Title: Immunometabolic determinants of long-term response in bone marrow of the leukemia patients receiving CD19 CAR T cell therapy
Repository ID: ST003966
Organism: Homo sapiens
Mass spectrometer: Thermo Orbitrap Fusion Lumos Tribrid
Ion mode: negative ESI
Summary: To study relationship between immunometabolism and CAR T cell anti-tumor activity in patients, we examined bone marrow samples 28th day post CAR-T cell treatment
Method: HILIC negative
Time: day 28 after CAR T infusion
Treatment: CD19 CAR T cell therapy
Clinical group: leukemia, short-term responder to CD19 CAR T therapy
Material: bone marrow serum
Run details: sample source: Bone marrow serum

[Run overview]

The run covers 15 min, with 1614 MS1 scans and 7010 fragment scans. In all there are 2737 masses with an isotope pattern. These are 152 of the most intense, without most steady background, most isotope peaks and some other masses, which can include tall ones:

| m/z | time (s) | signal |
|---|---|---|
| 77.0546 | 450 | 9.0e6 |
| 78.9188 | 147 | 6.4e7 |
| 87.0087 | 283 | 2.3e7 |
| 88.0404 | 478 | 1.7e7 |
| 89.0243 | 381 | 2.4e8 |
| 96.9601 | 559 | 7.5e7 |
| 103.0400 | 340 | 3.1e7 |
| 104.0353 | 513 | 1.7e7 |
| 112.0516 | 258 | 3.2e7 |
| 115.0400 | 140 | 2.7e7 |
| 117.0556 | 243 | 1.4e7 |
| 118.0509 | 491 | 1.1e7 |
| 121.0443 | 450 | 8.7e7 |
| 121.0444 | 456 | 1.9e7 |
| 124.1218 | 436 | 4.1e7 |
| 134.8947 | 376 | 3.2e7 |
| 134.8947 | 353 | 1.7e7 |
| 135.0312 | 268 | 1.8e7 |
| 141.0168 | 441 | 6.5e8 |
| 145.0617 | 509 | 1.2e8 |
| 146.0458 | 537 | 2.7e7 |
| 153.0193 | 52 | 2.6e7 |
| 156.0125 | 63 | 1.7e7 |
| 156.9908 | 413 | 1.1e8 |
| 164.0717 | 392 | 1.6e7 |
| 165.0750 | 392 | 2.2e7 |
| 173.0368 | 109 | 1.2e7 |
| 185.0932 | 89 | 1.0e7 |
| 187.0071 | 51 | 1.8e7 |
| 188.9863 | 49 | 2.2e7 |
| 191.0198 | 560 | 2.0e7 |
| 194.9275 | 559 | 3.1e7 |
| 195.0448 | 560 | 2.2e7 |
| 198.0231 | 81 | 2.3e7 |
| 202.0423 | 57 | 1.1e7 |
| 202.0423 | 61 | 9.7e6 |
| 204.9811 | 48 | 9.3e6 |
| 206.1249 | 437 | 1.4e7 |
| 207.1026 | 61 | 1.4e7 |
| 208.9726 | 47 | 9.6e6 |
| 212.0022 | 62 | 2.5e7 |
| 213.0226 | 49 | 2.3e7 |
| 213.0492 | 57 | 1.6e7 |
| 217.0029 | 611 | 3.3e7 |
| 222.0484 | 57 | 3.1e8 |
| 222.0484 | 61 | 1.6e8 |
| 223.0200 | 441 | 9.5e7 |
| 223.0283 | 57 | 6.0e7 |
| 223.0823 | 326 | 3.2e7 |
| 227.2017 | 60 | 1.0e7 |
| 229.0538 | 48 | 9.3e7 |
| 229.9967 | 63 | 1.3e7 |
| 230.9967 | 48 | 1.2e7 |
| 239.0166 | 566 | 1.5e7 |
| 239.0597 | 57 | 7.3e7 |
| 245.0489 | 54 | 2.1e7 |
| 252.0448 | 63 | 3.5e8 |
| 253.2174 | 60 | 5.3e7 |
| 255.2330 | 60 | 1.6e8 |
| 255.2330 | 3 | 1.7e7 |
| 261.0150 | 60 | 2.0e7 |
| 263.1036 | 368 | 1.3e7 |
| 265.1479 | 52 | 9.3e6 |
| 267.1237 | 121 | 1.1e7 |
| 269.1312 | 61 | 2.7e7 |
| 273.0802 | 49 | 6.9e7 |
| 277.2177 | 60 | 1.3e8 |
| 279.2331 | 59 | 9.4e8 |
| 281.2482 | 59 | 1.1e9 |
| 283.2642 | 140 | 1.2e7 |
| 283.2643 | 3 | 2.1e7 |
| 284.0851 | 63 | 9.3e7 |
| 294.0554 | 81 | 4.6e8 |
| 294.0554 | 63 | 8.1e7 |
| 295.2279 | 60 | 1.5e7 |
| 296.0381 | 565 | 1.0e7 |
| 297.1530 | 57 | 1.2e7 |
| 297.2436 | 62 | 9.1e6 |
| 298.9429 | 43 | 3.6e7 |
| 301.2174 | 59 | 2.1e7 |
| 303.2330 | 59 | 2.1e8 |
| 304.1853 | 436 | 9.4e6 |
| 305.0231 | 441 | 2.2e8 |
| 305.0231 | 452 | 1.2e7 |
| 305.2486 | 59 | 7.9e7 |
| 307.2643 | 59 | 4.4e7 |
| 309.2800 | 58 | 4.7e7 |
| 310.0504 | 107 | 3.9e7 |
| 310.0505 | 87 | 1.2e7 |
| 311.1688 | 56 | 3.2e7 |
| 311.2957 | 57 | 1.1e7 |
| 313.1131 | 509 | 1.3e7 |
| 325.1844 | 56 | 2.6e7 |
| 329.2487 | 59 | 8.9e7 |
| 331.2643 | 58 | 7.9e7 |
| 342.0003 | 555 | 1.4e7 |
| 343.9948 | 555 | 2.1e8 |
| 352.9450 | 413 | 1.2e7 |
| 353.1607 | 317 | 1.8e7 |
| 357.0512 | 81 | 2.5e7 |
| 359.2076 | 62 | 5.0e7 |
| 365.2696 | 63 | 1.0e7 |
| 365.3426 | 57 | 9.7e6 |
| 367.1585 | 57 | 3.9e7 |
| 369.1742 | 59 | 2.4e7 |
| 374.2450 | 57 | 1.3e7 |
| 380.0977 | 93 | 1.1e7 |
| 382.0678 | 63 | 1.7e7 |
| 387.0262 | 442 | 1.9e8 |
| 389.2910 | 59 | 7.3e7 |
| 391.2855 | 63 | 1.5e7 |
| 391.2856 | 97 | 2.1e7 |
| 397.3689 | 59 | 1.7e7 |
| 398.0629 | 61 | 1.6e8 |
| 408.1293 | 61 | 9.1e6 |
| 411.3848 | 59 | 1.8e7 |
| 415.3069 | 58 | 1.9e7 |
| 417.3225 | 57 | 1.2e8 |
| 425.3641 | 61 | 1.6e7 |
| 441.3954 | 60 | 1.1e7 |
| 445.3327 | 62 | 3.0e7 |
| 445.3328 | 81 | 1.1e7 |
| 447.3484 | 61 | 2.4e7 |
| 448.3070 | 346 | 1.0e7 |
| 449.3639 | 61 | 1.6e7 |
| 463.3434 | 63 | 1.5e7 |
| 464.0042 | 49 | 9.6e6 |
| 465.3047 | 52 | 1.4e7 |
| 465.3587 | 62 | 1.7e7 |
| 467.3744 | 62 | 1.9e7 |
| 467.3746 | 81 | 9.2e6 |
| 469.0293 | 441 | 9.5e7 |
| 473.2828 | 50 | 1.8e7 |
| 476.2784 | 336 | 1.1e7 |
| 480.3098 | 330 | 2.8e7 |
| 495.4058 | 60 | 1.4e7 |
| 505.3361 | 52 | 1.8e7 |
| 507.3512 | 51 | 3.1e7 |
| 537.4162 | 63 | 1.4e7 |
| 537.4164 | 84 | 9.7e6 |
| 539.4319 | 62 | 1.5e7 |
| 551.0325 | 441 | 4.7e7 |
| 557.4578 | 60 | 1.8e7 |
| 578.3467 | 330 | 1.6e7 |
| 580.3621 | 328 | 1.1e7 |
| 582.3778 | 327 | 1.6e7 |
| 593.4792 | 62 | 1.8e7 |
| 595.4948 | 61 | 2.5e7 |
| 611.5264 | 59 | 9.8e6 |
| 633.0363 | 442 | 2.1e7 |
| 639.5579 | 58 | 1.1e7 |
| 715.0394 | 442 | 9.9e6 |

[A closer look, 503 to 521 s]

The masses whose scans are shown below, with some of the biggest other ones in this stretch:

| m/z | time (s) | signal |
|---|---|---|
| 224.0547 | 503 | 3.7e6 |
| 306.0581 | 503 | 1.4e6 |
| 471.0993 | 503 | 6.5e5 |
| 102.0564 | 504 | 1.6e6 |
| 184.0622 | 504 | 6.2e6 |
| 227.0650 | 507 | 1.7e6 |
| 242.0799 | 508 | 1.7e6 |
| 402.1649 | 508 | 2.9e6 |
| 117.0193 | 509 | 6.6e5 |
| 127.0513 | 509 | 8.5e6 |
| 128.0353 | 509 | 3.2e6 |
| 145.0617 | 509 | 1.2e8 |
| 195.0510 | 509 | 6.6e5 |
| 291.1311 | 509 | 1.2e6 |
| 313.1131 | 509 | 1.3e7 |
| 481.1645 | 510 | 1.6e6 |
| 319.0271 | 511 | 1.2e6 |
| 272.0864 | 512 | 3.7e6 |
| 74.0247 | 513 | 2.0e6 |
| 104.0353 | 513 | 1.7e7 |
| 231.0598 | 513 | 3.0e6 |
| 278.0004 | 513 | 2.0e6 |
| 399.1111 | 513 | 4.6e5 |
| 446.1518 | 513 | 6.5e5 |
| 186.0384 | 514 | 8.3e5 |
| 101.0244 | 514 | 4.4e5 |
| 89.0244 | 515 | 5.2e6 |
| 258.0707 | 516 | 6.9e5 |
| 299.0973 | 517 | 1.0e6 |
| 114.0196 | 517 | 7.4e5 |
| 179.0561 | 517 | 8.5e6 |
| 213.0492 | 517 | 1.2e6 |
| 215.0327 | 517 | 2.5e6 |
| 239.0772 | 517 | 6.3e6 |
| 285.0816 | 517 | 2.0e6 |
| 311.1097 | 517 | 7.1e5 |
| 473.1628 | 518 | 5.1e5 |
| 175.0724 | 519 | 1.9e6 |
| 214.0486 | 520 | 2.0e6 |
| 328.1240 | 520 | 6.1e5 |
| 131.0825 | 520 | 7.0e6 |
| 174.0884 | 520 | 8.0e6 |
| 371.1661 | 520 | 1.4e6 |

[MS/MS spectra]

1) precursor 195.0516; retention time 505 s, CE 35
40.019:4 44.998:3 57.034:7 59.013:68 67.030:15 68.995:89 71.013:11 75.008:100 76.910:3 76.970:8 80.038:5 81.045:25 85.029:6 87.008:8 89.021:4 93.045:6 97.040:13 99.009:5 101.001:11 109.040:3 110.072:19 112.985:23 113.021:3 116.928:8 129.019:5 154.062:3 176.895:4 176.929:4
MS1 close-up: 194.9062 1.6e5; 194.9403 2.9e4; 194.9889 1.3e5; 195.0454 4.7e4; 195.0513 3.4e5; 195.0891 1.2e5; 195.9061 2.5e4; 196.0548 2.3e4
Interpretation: Tentatively Gluconic acid, O=C(O)C(O)C(O)C(O)C(O)CO or a related isomer (C6H12O7, [M-H]-). Some main peaks are unassigned, so the spectrum may be mixed. The spectrum may be mixed.

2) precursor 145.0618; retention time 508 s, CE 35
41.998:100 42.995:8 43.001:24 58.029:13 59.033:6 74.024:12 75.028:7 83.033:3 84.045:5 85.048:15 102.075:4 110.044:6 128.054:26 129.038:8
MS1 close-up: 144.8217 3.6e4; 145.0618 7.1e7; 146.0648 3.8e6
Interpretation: C5H9N2O3-; most likely C5H10N2O3 as [M-H]-. No structure assigned. Likely class: Carboxylic acids and derivatives.
Peak assignments:
  41.998: CNO-
  58.029: C2H4NO- (loss of C3H5NO2)
  74.024: C2H4NO2- (loss of C3H5NO)
  84.045: C4H6NO- (loss of CH3NO2)
Structure candidates for C5H10N2O3 [M-H]-, most likely first:
  Glutamine, NC(=O)CCC(N)C(=O)O, p=0.29
  CC(=O)NCC(N)C(=O)O, p=0.04
  something else, p=0.67

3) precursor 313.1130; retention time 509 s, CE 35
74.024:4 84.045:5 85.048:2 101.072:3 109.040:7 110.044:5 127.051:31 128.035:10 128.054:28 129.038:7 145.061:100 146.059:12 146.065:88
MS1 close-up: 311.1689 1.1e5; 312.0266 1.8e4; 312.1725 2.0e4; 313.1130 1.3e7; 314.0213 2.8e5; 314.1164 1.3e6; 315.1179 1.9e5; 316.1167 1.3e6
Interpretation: Appears at about the same time as scan 2, and together they fit one molecule, C5H10N2O3, as [M-H]- there and [2M+Na-2H]- here. The ion is then C10H18N4NaO6-.
Peak assignments:
  84.045: C4H6NO-
  109.040: C5H5N2O-
  127.051: C5H7N2O2-
  128.035: C5H6NO3-
  145.061: C5H9N2O3-
  146.059: C7H9NNaO-

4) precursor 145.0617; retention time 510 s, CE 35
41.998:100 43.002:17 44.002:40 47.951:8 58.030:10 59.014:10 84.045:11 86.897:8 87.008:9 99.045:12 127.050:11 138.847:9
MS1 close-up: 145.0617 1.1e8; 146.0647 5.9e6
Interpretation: C5H9N2O3-; most likely C5H10N2O3 as [M-H]-. No structure assigned.
Peak assignments:
  41.998: CNO-
  58.030: C2H4NO- (loss of C3H5NO2)
  59.014: C2H3O2- (loss of C3H6N2O)
  84.045: C4H6NO- (loss of CH3NO2)
  87.008: C3H3O3- (loss of C2H6N2)
  127.050: C5H7N2O2- (loss of H2O)
Structure candidates for C5H10N2O3 [M-H]-, most likely first:
  Glutamine, NC(=O)CCC(N)C(=O)O, p=0.28
  CC(=O)NCC(N)C(=O)O, p=0.04
  something else, p=0.68

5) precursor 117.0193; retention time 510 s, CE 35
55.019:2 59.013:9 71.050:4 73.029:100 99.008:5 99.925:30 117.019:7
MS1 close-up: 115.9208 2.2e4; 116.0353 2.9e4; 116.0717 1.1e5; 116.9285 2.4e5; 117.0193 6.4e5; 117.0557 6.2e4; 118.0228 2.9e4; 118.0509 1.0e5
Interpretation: C4H5O4-; most likely C4H6O4 as [M-H]-. No structure assigned.
Peak assignments:
  59.013: C2H3O2- (loss of C2H2O2)
  73.029: C3H5O2- (loss of CO2)
  99.008: C4H3O3- (loss of H2O)
  117.019: precursor
Structure candidates for C4H6O4 [M-H]-, most likely first:
  Succinic acid, O=C(O)CCC(=O)O, p=0.37
  something else, p=0.63

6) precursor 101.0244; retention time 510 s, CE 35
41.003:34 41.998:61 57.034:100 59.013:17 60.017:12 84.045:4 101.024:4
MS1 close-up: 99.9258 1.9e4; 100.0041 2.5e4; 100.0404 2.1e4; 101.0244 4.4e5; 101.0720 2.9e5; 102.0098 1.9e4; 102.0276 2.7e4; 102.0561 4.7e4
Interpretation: Composition C4H5O3-; not identified further.
Peak assignments:
  41.003: C2HO- (loss of C2H4O2)
  57.034: C3H5O- (loss of CO2)
  59.013: C2H3O2- (loss of C2H2O)
  101.024: precursor

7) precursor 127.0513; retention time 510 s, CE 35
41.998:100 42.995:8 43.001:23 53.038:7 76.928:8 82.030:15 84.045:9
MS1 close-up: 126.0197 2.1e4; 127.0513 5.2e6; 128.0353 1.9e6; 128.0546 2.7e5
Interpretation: Elutes with scan 2, and together they fit one molecule, C5H10N2O3, as [M-H]- there and [M-H-H2O]- here. So this ion is probably C5H7N2O2-.
Peak assignments:
  41.998: CNO- (loss of C4H7NO)
  82.030: C4H4NO- (loss of CH3NO)
  84.045: C4H6NO- (loss of HNCO)

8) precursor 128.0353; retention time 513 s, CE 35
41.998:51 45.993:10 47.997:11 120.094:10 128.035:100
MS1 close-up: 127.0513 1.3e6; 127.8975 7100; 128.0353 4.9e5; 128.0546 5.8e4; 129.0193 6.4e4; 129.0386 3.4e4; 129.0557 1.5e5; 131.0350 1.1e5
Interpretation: Composition C5H6NO3-; not identified further.
Peak assignments:
  41.998: CNO- (loss of C4H6O2)
  128.035: precursor

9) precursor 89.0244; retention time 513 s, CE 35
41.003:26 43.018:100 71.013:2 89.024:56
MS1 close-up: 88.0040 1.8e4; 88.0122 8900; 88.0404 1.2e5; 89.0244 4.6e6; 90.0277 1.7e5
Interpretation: Composition C3H5O3-; not identified further.
Peak assignments:
  41.003: C2HO- (loss of CH4O2)
  43.018: C2H3O- (loss of CH2O2)
  89.024: precursor

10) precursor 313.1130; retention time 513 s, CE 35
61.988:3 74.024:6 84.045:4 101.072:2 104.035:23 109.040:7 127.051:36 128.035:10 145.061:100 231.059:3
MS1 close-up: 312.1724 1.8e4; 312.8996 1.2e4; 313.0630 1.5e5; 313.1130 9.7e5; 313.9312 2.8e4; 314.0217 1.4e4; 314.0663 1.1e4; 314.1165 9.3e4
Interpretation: Elutes with scan 2, and the two masses fit one molecule, C5H10N2O3, as [M-H]- there and [2M+Na-2H]- here. The ion is then C10H18N4NaO6-.
Peak assignments:
  74.024: C2H4NO2-
  104.035: C3H6NO3-
  109.040: C5H5N2O-
  127.051: C5H7N2O2-
  128.035: C5H6NO3-
  145.061: C5H9N2O3-

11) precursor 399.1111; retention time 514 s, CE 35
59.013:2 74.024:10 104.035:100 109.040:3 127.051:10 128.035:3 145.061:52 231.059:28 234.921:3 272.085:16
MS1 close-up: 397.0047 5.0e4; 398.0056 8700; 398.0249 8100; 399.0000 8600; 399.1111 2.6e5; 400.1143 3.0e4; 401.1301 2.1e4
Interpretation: Low-mass fragments fit 145.061 C5H9N2O3-, 127.051 C5H7N2O2-, 104.035 C3H6NO3-, 74.024 C2H4NO2-.

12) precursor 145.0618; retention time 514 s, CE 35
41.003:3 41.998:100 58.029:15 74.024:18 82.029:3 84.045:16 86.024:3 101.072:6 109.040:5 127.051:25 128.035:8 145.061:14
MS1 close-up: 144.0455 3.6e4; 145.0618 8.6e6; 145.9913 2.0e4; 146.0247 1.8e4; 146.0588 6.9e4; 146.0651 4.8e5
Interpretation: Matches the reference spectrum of Glutamine. Formula C5H10N2O3, ion [M-H]-, structure N=C(O)CCC(N)C(=O)O. (Carboxylic acids and derivatives).
Peak assignments:
  41.998: CNO-
  58.029: C2H4NO- (loss of C3H5NO2)
  74.024: C2H4NO2- glycinate
  82.029: C4H4NO- (loss of CH5NO2)
  84.045: C4H6NO- (loss of CH3NO2)
  86.024: C3H4NO2- (loss of C2H5NO)
  101.072: C4H9N2O- (loss of CO2)
  109.040: C5H5N2O- (loss of 2 H2O)
  127.051: C5H7N2O2- (loss of H2O)
  128.035: C5H6NO3- (loss of NH3)
  145.061: precursor

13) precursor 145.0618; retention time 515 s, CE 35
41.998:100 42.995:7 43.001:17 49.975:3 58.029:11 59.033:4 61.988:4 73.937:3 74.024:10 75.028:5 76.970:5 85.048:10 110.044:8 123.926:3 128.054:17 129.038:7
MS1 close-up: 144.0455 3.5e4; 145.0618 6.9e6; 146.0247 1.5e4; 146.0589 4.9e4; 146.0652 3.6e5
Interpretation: C5H9N2O3-; most likely C5H10N2O3 as [M-H]-. No structure assigned. Likely class: Carboxylic acids and derivatives.
Peak assignments:
  41.998: CNO-
  58.029: C2H4NO- (loss of C3H5NO2)
  74.024: C2H4NO2- (loss of C3H5NO)
Structure candidates for C5H10N2O3 [M-H]-, most likely first:
  Glutamine, NC(=O)CCC(N)C(=O)O, p=0.28
  CC(=O)NCC(N)C(=O)O, p=0.04
  something else, p=0.68

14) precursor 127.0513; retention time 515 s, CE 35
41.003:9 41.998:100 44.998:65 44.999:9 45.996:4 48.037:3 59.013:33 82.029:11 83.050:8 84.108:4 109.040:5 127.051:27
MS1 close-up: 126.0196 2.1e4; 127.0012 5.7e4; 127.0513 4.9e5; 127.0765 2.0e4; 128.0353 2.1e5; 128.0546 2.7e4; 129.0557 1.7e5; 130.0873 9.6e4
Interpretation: Comes out with scan 12, and the two masses fit one molecule, C5H10N2O3, as [M-H]- there and [M-H-H2O]- here. So this ion is probably C5H7N2O2-.
Peak assignments:
  41.003: C2HO- (loss of C3H6N2O)
  41.998: CNO- (loss of C4H7NO)
  44.998: CHO2- (loss of C4H6N2)
  59.013: C2H3O2- (loss of C3H4N2)
  82.029: C4H4NO- (loss of CH3NO)
  109.040: C5H5N2O- (loss of H2O)
  127.051: precursor

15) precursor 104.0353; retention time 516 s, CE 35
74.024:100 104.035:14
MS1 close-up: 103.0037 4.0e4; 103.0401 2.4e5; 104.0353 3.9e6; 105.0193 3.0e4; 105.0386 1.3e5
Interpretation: C3H6NO3-; most likely C3H7NO3 as [M-H]-. No structure assigned.
Peak assignments:
  74.024: C2H4NO2- (loss of CH2O)
  104.035: precursor
Structure candidates for C3H7NO3 [M-H]-, most likely first:
  SERINE, NC(CO)C(=O)O, p=0.43
  2,3-dihydroxypropanamide, NC(=O)C(O)CO, p=0.04
  something else, p=0.53

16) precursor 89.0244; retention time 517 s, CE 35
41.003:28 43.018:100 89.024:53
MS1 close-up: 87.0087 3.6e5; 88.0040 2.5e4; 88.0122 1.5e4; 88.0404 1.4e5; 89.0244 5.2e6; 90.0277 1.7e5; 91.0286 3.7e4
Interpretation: Composition C3H5O3-; not identified further.
Peak assignments:
  41.003: C2HO- (loss of CH4O2)
  43.018: C2H3O- (loss of CH2O2)
  89.024: precursor

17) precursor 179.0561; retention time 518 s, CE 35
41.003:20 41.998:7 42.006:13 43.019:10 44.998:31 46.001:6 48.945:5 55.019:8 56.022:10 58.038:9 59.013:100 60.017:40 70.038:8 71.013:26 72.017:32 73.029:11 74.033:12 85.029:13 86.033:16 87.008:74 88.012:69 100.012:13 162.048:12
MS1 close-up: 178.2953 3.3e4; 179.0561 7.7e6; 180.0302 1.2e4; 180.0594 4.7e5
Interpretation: C6H11O6-; most likely C6H12O6 as [M-H]-. No structure assigned.
Peak assignments:
  41.003: C2HO-
  43.019: C2H3O-
  44.998: CHO2-
  55.019: C3H3O-
  59.013: C2H3O2-
  71.013: C3H3O2-
  73.029: C3H5O2-
  85.029: C4H5O2- (loss of C2H6O4)
  87.008: C3H3O3- (loss of C3H8O3)

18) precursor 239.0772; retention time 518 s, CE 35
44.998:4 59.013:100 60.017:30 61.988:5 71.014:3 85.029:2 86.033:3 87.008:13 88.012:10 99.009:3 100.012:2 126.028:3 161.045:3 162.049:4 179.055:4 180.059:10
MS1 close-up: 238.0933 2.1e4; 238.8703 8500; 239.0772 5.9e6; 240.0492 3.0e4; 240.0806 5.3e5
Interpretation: Comes out with scan 17, and together they fit one molecule, C6H12O6, as [M-H]- there and [M+CH3COO]- here. The ion is then C8H15O8-.
Peak assignments:
  59.013: C2H3O2-
  87.008: C3H3O3-

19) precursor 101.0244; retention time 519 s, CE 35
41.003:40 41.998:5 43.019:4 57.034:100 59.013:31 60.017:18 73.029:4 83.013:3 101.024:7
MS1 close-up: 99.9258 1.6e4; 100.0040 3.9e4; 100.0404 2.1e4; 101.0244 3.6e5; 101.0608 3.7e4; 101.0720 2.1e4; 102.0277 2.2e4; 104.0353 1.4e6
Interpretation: Composition C4H5O3-; not identified further.
Peak assignments:
  41.003: C2HO- (loss of C2H4O2)
  57.034: C3H5O- (loss of CO2)
  59.013: C2H3O2- (loss of C2H2O)
  101.024: precursor

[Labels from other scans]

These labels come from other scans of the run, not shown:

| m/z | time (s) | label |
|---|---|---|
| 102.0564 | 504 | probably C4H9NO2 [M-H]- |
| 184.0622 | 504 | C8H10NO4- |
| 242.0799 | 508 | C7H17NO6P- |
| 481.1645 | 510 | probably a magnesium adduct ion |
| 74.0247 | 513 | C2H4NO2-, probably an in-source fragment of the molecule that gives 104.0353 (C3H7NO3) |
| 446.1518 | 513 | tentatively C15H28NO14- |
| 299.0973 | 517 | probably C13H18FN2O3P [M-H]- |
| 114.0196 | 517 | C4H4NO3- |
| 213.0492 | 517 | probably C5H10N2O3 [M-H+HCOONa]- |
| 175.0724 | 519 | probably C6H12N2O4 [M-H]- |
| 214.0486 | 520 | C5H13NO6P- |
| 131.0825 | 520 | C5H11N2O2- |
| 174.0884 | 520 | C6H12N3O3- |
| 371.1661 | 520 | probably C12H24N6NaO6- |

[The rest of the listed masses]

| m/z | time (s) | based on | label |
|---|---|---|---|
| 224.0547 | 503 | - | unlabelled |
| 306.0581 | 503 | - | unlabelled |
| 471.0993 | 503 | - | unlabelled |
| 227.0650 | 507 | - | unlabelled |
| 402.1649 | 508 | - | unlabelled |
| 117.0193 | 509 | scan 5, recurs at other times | probably C4H6O4 [M-H]- (perhaps background, or a peak's tail) |
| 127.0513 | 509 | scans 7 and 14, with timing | probably [M-H-H2O]- of the molecule that gives 145.0617 (putatively Glutamine) |
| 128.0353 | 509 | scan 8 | C5H6NO3- |
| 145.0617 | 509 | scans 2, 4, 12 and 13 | putatively Glutamine, C5H10N2O3 [M-H]- |
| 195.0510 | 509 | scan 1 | tentatively Gluconic acid or an isomer, C6H12O7 [M-H]- (the spectrum may be mixed) |
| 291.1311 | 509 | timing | probably [2M-H]- of the molecule that gives 145.0617 (putatively Glutamine) |
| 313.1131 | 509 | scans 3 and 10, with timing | probably [2M+Na-2H]- of the molecule that gives 145.0617 (putatively Glutamine) |
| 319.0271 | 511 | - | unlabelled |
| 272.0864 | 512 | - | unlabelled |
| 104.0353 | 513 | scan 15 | probably C3H7NO3 [M-H]- |
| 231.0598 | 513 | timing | probably [2M+Na-2H]- of the molecule that gives 104.0353 (C3H7NO3) |
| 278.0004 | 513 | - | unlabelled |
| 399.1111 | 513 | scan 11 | unlabelled |
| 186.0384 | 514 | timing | probably [M-H+CH3COONa]- of the molecule that gives 104.0353 (C3H7NO3) |
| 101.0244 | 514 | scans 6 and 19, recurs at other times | C4H5O3- (perhaps background, or a peak's tail) |
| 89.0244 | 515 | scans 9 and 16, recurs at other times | C3H5O3- (perhaps background, or a peak's tail) |
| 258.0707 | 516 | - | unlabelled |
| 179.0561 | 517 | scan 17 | probably C6H12O6 [M-H]- |
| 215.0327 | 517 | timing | probably [M+Cl]- of the molecule that gives 179.0561 (C6H12O6) |
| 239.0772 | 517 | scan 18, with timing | probably [M+CH3COO]- of the molecule that gives 179.0561 (C6H12O6) |
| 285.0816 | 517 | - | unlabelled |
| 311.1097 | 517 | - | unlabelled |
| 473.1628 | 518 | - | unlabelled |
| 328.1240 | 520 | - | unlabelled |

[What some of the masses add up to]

- At 509 s, 4 masses probably come from one molecule, putatively Glutamine (C5H10N2O3): 145.0617 [M-H]-, 127.0513 [M-H-H2O]-, 291.1311 [2M-H]- and 313.1131 [2M+Na-2H]-.
- At 513 s, 4 masses probably come from one molecule, C3H7NO3: 104.0353 [M-H]-, 186.0384 [M-H+CH3COONa]-, 231.0598 [2M+Na-2H]- and 74.0247 fragment.
- At 517 s, 3 masses probably come from one molecule, C6H12O6: 179.0561 [M-H]-, 239.0772 [M+CH3COO]- and 215.0327 [M+Cl]-.